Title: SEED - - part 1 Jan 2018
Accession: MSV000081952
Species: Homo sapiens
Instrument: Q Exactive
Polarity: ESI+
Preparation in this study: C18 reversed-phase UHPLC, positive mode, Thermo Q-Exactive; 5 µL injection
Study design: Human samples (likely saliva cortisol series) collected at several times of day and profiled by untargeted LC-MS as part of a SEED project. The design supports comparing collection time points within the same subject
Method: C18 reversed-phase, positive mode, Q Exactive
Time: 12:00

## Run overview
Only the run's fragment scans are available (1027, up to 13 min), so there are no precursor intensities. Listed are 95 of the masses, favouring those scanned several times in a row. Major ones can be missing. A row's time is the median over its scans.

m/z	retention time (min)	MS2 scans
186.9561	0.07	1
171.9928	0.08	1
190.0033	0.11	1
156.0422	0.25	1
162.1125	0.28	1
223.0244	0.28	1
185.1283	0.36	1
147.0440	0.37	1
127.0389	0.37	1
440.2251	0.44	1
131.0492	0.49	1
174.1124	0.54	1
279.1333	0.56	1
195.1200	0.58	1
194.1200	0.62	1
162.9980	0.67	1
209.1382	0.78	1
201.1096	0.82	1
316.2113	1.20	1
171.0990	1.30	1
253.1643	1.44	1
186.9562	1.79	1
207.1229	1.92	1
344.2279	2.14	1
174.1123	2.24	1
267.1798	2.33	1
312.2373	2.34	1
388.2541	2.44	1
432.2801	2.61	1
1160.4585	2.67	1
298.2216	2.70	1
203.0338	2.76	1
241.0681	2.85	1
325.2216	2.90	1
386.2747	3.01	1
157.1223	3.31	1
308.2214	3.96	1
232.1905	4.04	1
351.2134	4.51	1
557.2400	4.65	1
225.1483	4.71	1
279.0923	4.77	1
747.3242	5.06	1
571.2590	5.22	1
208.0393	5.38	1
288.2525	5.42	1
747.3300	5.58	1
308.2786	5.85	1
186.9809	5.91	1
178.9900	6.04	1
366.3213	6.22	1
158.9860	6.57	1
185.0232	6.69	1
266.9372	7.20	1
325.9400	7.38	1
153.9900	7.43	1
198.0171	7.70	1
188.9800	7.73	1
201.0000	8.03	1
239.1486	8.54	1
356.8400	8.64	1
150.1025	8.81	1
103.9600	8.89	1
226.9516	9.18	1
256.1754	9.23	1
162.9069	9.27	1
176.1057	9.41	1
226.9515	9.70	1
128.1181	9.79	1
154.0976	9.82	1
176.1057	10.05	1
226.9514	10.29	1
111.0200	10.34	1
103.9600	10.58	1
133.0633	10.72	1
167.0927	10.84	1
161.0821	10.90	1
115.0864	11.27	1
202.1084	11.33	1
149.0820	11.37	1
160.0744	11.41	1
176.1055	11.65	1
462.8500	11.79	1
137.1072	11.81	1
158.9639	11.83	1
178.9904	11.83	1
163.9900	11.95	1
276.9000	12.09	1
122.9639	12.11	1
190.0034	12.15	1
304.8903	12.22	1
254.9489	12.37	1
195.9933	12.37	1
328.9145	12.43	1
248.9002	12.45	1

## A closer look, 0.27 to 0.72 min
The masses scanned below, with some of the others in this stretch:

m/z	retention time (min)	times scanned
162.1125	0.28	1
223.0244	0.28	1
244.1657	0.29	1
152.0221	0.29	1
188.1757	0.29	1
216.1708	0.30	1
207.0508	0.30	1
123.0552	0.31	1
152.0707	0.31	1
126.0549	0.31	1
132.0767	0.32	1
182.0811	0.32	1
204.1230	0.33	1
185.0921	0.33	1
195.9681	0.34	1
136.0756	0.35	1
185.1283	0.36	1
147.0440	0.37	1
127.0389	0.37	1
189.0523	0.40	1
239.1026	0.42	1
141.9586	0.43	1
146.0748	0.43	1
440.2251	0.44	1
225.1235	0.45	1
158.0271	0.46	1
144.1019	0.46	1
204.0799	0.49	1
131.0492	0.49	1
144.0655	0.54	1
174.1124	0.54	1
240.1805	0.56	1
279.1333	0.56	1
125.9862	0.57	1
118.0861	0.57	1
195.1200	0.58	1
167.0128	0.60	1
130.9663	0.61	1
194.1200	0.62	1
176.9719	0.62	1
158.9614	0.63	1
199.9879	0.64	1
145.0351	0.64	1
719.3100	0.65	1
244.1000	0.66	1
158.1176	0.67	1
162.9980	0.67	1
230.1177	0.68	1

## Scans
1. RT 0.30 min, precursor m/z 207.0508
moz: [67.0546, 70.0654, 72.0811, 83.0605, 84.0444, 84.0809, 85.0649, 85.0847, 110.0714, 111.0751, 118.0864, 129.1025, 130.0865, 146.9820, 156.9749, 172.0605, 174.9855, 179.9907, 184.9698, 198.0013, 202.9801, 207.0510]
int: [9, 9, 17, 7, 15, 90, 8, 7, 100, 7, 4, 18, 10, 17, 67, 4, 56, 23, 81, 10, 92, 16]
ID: Small ions: 110.0714 C5H8N3+, 84.0444 C4H6NO+, 83.0605 C4H7N2+. Possible markers: 110.0714 (histidine immonium).

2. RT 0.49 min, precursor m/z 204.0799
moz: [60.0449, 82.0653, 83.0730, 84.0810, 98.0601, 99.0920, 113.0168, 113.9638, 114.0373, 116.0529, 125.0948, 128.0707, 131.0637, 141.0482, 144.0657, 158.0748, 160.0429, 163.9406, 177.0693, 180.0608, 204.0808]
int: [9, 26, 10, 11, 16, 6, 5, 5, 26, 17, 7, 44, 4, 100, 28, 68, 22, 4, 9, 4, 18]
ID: Best ion formula, uncertain: C7H14N3O2S+. Estimated probability 0.66.
Fragment ions: m/z 60.0449 C2H6NO+; m/z 82.0653 C5H8N+; m/z 84.0810 C5H10N+; m/z 98.0601 C5H8NO+; m/z 99.0920 C5H11N2+; m/z 113.0168 C4H5N2S+ loss of C3H9NO2; m/z 114.0373 C5H8NS+ loss of C2H6N2O2; m/z 116.0529 C5H10NS+ loss of C2H4N2O2; m/z 128.0707 C6H10NO2+ loss of CH4N2S; m/z 131.0637 C5H11N2S+ loss of C2H3NO2; m/z 141.0482 C6H9N2S+ loss of CH5NO2; m/z 158.0748 C6H12N3S+ loss of CH2O2; m/z 160.0429 C6H10NO2S+ loss of CH4N2; m/z 177.0693 C6H13N2O2S+ loss of HCN; m/z 204.0808 precursor

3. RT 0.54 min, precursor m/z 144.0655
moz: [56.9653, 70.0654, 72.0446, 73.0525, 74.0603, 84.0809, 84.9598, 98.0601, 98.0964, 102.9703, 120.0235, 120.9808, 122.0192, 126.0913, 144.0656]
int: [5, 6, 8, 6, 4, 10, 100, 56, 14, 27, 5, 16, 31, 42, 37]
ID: Ion formula C6H10NO3+; adduct and structure open. Much of the strong signal is not assigned to this ion.

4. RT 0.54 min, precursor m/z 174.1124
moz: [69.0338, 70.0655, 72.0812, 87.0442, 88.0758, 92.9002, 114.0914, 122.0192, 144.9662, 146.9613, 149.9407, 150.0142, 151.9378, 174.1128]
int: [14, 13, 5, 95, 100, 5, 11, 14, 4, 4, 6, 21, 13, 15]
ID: Likely formula C8H15NO3 ([M+H]+, ion C8H16NO3+). Estimated probability 0.74.
Fragment ions: m/z 69.0338 C4H5O+; m/z 70.0655 C4H8N+; m/z 72.0812 C4H10N+; m/z 87.0442 C4H7O2+ loss of C4H9NO; m/z 88.0758 C4H10NO+ loss of C4H6O2; m/z 114.0914 C6H12NO+ loss of C2H4O2; m/z 174.1128 precursor

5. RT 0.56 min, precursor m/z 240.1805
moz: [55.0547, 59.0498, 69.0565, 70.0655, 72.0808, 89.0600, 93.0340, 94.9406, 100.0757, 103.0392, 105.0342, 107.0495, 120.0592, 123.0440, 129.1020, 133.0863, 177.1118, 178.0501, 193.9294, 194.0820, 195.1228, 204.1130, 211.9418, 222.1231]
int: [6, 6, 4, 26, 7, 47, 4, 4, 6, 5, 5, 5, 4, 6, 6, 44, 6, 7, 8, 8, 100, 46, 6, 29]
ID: Ion formula C10H26NO5+; adduct and structure open. Estimated probability 0.95. Class: Organooxygen compounds. A better scan would help confirm this.
Fragment ions: m/z 55.0547 C4H7+; m/z 59.0498 C3H7O+; m/z 89.0600 C4H9O2+; m/z 93.0340 C6H5O+; m/z 103.0392 C4H7O3+; m/z 107.0495 C7H7O+; m/z 177.1118 C8H17O4+; m/z 195.1228 C8H19O5+ loss of C2H7N

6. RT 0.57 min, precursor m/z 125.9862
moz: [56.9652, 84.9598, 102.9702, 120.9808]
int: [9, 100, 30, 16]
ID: Likely calcium adduct ion: CaC3H4NO2+. Estimated probability 0.65.

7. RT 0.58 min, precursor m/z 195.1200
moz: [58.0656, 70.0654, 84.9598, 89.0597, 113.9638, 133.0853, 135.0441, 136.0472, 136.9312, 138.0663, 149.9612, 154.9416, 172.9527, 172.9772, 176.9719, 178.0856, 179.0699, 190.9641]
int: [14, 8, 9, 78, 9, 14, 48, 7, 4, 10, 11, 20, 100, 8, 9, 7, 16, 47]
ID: Small ions: 70.0654 C4H8N+.

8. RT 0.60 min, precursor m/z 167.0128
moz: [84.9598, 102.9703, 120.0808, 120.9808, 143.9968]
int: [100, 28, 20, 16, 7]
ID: Likely calcium adduct ion: CaC5H7N2O2+. Estimated probability 0.86.

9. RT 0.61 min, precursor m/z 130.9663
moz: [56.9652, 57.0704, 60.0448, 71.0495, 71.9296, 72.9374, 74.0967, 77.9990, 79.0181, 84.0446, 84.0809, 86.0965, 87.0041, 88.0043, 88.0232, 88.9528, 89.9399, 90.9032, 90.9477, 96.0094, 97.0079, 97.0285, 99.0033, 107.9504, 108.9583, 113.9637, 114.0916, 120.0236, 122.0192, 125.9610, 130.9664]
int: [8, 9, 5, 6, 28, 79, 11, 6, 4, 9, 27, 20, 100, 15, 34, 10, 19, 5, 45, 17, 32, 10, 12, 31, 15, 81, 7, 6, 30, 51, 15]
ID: Likely iron adduct ion: FeC2H5NO2+. Estimated probability 0.97.

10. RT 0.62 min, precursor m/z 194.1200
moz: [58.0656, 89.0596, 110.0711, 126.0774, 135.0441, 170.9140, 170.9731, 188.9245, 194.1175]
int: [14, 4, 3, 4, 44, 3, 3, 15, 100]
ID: Small ions: 89.0596 C4H9O2+, 58.0656 C3H8N+.

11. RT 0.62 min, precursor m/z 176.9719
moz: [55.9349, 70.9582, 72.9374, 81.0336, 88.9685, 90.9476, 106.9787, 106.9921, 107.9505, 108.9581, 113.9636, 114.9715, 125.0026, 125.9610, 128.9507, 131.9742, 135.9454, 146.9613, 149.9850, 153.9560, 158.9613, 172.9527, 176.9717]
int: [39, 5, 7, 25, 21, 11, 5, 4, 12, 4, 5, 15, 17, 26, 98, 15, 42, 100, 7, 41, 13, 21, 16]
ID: Reads as inorganic or metal-containing ion. Estimated probability 0.80.

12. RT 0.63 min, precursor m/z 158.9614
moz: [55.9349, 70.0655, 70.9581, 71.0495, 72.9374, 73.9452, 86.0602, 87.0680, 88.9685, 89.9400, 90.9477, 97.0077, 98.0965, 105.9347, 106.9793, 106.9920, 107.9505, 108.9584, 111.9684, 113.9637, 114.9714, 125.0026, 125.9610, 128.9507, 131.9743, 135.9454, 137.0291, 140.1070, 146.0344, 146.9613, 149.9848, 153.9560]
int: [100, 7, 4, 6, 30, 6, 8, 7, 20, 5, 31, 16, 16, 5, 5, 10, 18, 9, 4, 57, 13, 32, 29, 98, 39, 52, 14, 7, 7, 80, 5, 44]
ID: Reads as salt cluster ion. Estimated probability 0.80.

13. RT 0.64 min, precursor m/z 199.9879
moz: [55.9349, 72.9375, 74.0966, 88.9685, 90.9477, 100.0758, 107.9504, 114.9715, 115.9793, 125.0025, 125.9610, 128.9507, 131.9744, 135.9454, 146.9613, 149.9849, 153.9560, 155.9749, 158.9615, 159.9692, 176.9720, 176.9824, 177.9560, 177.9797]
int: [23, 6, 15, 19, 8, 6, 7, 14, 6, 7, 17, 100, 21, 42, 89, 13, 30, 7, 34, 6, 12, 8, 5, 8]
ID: Reads as inorganic or metal-containing ion. Estimated probability 0.80.

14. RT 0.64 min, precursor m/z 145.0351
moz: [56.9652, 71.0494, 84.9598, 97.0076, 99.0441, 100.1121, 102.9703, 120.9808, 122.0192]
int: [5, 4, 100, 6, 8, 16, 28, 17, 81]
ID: Small ions: 99.0441 C5H7O2+.

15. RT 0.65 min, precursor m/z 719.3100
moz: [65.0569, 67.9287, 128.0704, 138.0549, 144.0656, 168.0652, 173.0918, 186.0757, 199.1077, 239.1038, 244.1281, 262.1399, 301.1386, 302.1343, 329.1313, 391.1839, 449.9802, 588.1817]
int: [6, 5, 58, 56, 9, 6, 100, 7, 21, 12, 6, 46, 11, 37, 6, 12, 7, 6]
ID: Likely formula C29H46N6O15 ([M+H]+, ion C29H47N6O15+). Estimated probability 0.81.
Fragment ions: m/z 128.0704 C6H10NO2+; m/z 138.0549 C7H8NO2+; m/z 144.0656 C6H10NO3+; m/z 168.0652 C8H10NO3+; m/z 173.0918 C7H13N2O3+; m/z 186.0757 C8H12NO4+; m/z 199.1077 C9H15N2O3+; m/z 239.1038 C12H11N6+; m/z 262.1399 C10H20N3O5+; m/z 301.1386 C13H21N2O6+; m/z 302.1343 C12H20N3O6+
Chance of each structure: CC(=O)NC1C(O)OC(CO)C(O)C1OC(C)C(=O)NC(C)C(=O)NC(CCC(=O)NC(CCCC(N)C(=O)O)C(=O)NC(C)C(=O)O)C(=O)O as [M+H-H2O]+ 6%; CC(=O)NC1C2OCC(O2)C(O)C1OC(C)C(=O)NC(C)C(=O)NC(CCC(=O)NC(CCCC(N)C(=O)O)C(=O)NC(C)C(=O)O)C(=O)O as [M+H]+ (in silico) 6%; CC(=O)NC1C2OCC(O2)C(O)C1OC(C)C(=O)NC(C)C(=O)NC(CCC(=O)O)C(=O)NC(CCCC(N)C(=O)O)C(=O)NC(C)C(=O)O as [M+H]+ 3%; not listed 85%

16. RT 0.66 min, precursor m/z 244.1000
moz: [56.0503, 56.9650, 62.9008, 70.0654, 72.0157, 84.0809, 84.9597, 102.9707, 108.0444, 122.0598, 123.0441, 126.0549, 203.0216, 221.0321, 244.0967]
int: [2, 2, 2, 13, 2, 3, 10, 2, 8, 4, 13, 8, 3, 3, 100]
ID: Small ions: 126.0549 C6H8NO2+, 123.0441 C7H7O2+, 122.0598 C7H8NO+, 108.0444 C6H6NO+, 84.0809 C5H10N+, 70.0654 C4H8N+. Possible markers: 84.0809 (lysine or pipecolate immonium), 70.0654 (proline immonium).

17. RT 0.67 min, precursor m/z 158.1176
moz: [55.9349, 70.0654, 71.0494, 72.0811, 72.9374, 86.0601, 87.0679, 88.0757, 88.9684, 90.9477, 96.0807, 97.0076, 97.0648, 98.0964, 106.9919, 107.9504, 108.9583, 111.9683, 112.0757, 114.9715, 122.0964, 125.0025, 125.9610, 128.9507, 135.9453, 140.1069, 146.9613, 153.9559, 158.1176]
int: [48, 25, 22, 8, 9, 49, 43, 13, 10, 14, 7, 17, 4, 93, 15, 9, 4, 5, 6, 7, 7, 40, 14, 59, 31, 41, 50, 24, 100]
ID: Likely formula C8H15NO2 ([M+H]+, ion C8H16NO2+).

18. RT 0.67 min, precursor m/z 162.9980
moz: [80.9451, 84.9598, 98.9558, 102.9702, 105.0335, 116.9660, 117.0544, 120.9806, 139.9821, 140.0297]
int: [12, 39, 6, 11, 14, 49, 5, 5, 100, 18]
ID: Reads as inorganic or metal-containing ion. A better scan would help confirm this. Estimated probability 0.78.

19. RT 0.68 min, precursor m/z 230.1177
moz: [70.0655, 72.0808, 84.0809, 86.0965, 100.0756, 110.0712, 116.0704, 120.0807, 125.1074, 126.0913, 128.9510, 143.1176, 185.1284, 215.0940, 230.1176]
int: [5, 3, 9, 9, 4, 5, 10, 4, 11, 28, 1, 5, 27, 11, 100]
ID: Best ion formula, uncertain: C14H16NO2+. Estimated probability 0.80.
Fragment ions: m/z 70.0655 C4H8N+; m/z 72.0808 C4H10N+; m/z 84.0809 C5H10N+; m/z 100.0756 C5H10NO+; m/z 116.0704 C5H10NO2+; m/z 120.0807 C8H10N+; m/z 126.0913 C7H12NO+; m/z 215.0940 C13H13NO2+•; m/z 230.1176 precursor

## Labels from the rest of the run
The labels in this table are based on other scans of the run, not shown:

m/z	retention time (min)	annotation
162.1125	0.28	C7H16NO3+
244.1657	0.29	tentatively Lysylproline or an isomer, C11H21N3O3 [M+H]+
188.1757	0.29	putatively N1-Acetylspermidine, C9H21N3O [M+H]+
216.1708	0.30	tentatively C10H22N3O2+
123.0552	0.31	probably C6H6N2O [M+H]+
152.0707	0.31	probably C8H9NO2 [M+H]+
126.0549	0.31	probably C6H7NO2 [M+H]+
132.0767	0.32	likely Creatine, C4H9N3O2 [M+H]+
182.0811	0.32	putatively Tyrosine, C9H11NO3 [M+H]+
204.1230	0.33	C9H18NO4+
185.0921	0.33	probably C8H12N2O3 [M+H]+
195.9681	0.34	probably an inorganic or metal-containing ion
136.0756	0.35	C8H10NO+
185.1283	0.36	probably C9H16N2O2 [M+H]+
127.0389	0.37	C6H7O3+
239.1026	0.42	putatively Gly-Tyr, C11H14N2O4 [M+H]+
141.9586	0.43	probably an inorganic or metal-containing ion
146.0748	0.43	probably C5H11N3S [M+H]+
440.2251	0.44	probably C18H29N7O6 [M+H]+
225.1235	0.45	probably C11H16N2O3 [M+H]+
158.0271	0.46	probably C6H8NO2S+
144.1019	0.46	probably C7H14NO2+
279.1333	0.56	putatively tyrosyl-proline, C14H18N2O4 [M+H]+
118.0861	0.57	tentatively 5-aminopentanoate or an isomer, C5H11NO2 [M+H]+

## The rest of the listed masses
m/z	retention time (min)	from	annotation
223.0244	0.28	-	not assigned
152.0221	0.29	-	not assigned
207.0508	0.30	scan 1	not assigned
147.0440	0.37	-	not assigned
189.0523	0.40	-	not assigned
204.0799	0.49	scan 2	tentatively C7H14N3O2S+
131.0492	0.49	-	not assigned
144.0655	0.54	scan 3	probably C6H10NO3+ (the spectrum may be mixed)
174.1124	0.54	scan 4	probably C8H15NO3 [M+H]+
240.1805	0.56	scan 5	probably C10H26NO5+
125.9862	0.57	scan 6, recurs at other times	probably a calcium adduct ion (perhaps background, or a peak's tail)
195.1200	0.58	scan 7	not assigned
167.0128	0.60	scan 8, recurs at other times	probably a calcium adduct ion (perhaps background, or a peak's tail)
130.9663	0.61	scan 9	probably an iron adduct ion
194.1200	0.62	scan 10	not assigned
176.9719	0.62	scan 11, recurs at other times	probably an inorganic or metal-containing ion (perhaps background, or a peak's tail)
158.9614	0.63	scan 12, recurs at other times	probably a salt cluster ion (perhaps background, or a peak's tail)
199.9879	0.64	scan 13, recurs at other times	probably an inorganic or metal-containing ion (perhaps background, or a peak's tail)
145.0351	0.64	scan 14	not assigned
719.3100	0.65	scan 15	probably C29H46N6O15 [M+H]+
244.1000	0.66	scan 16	not assigned
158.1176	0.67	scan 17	probably C8H15NO2 [M+H]+
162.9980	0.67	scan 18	probably an inorganic or metal-containing ion
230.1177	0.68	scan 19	tentatively C14H16NO2+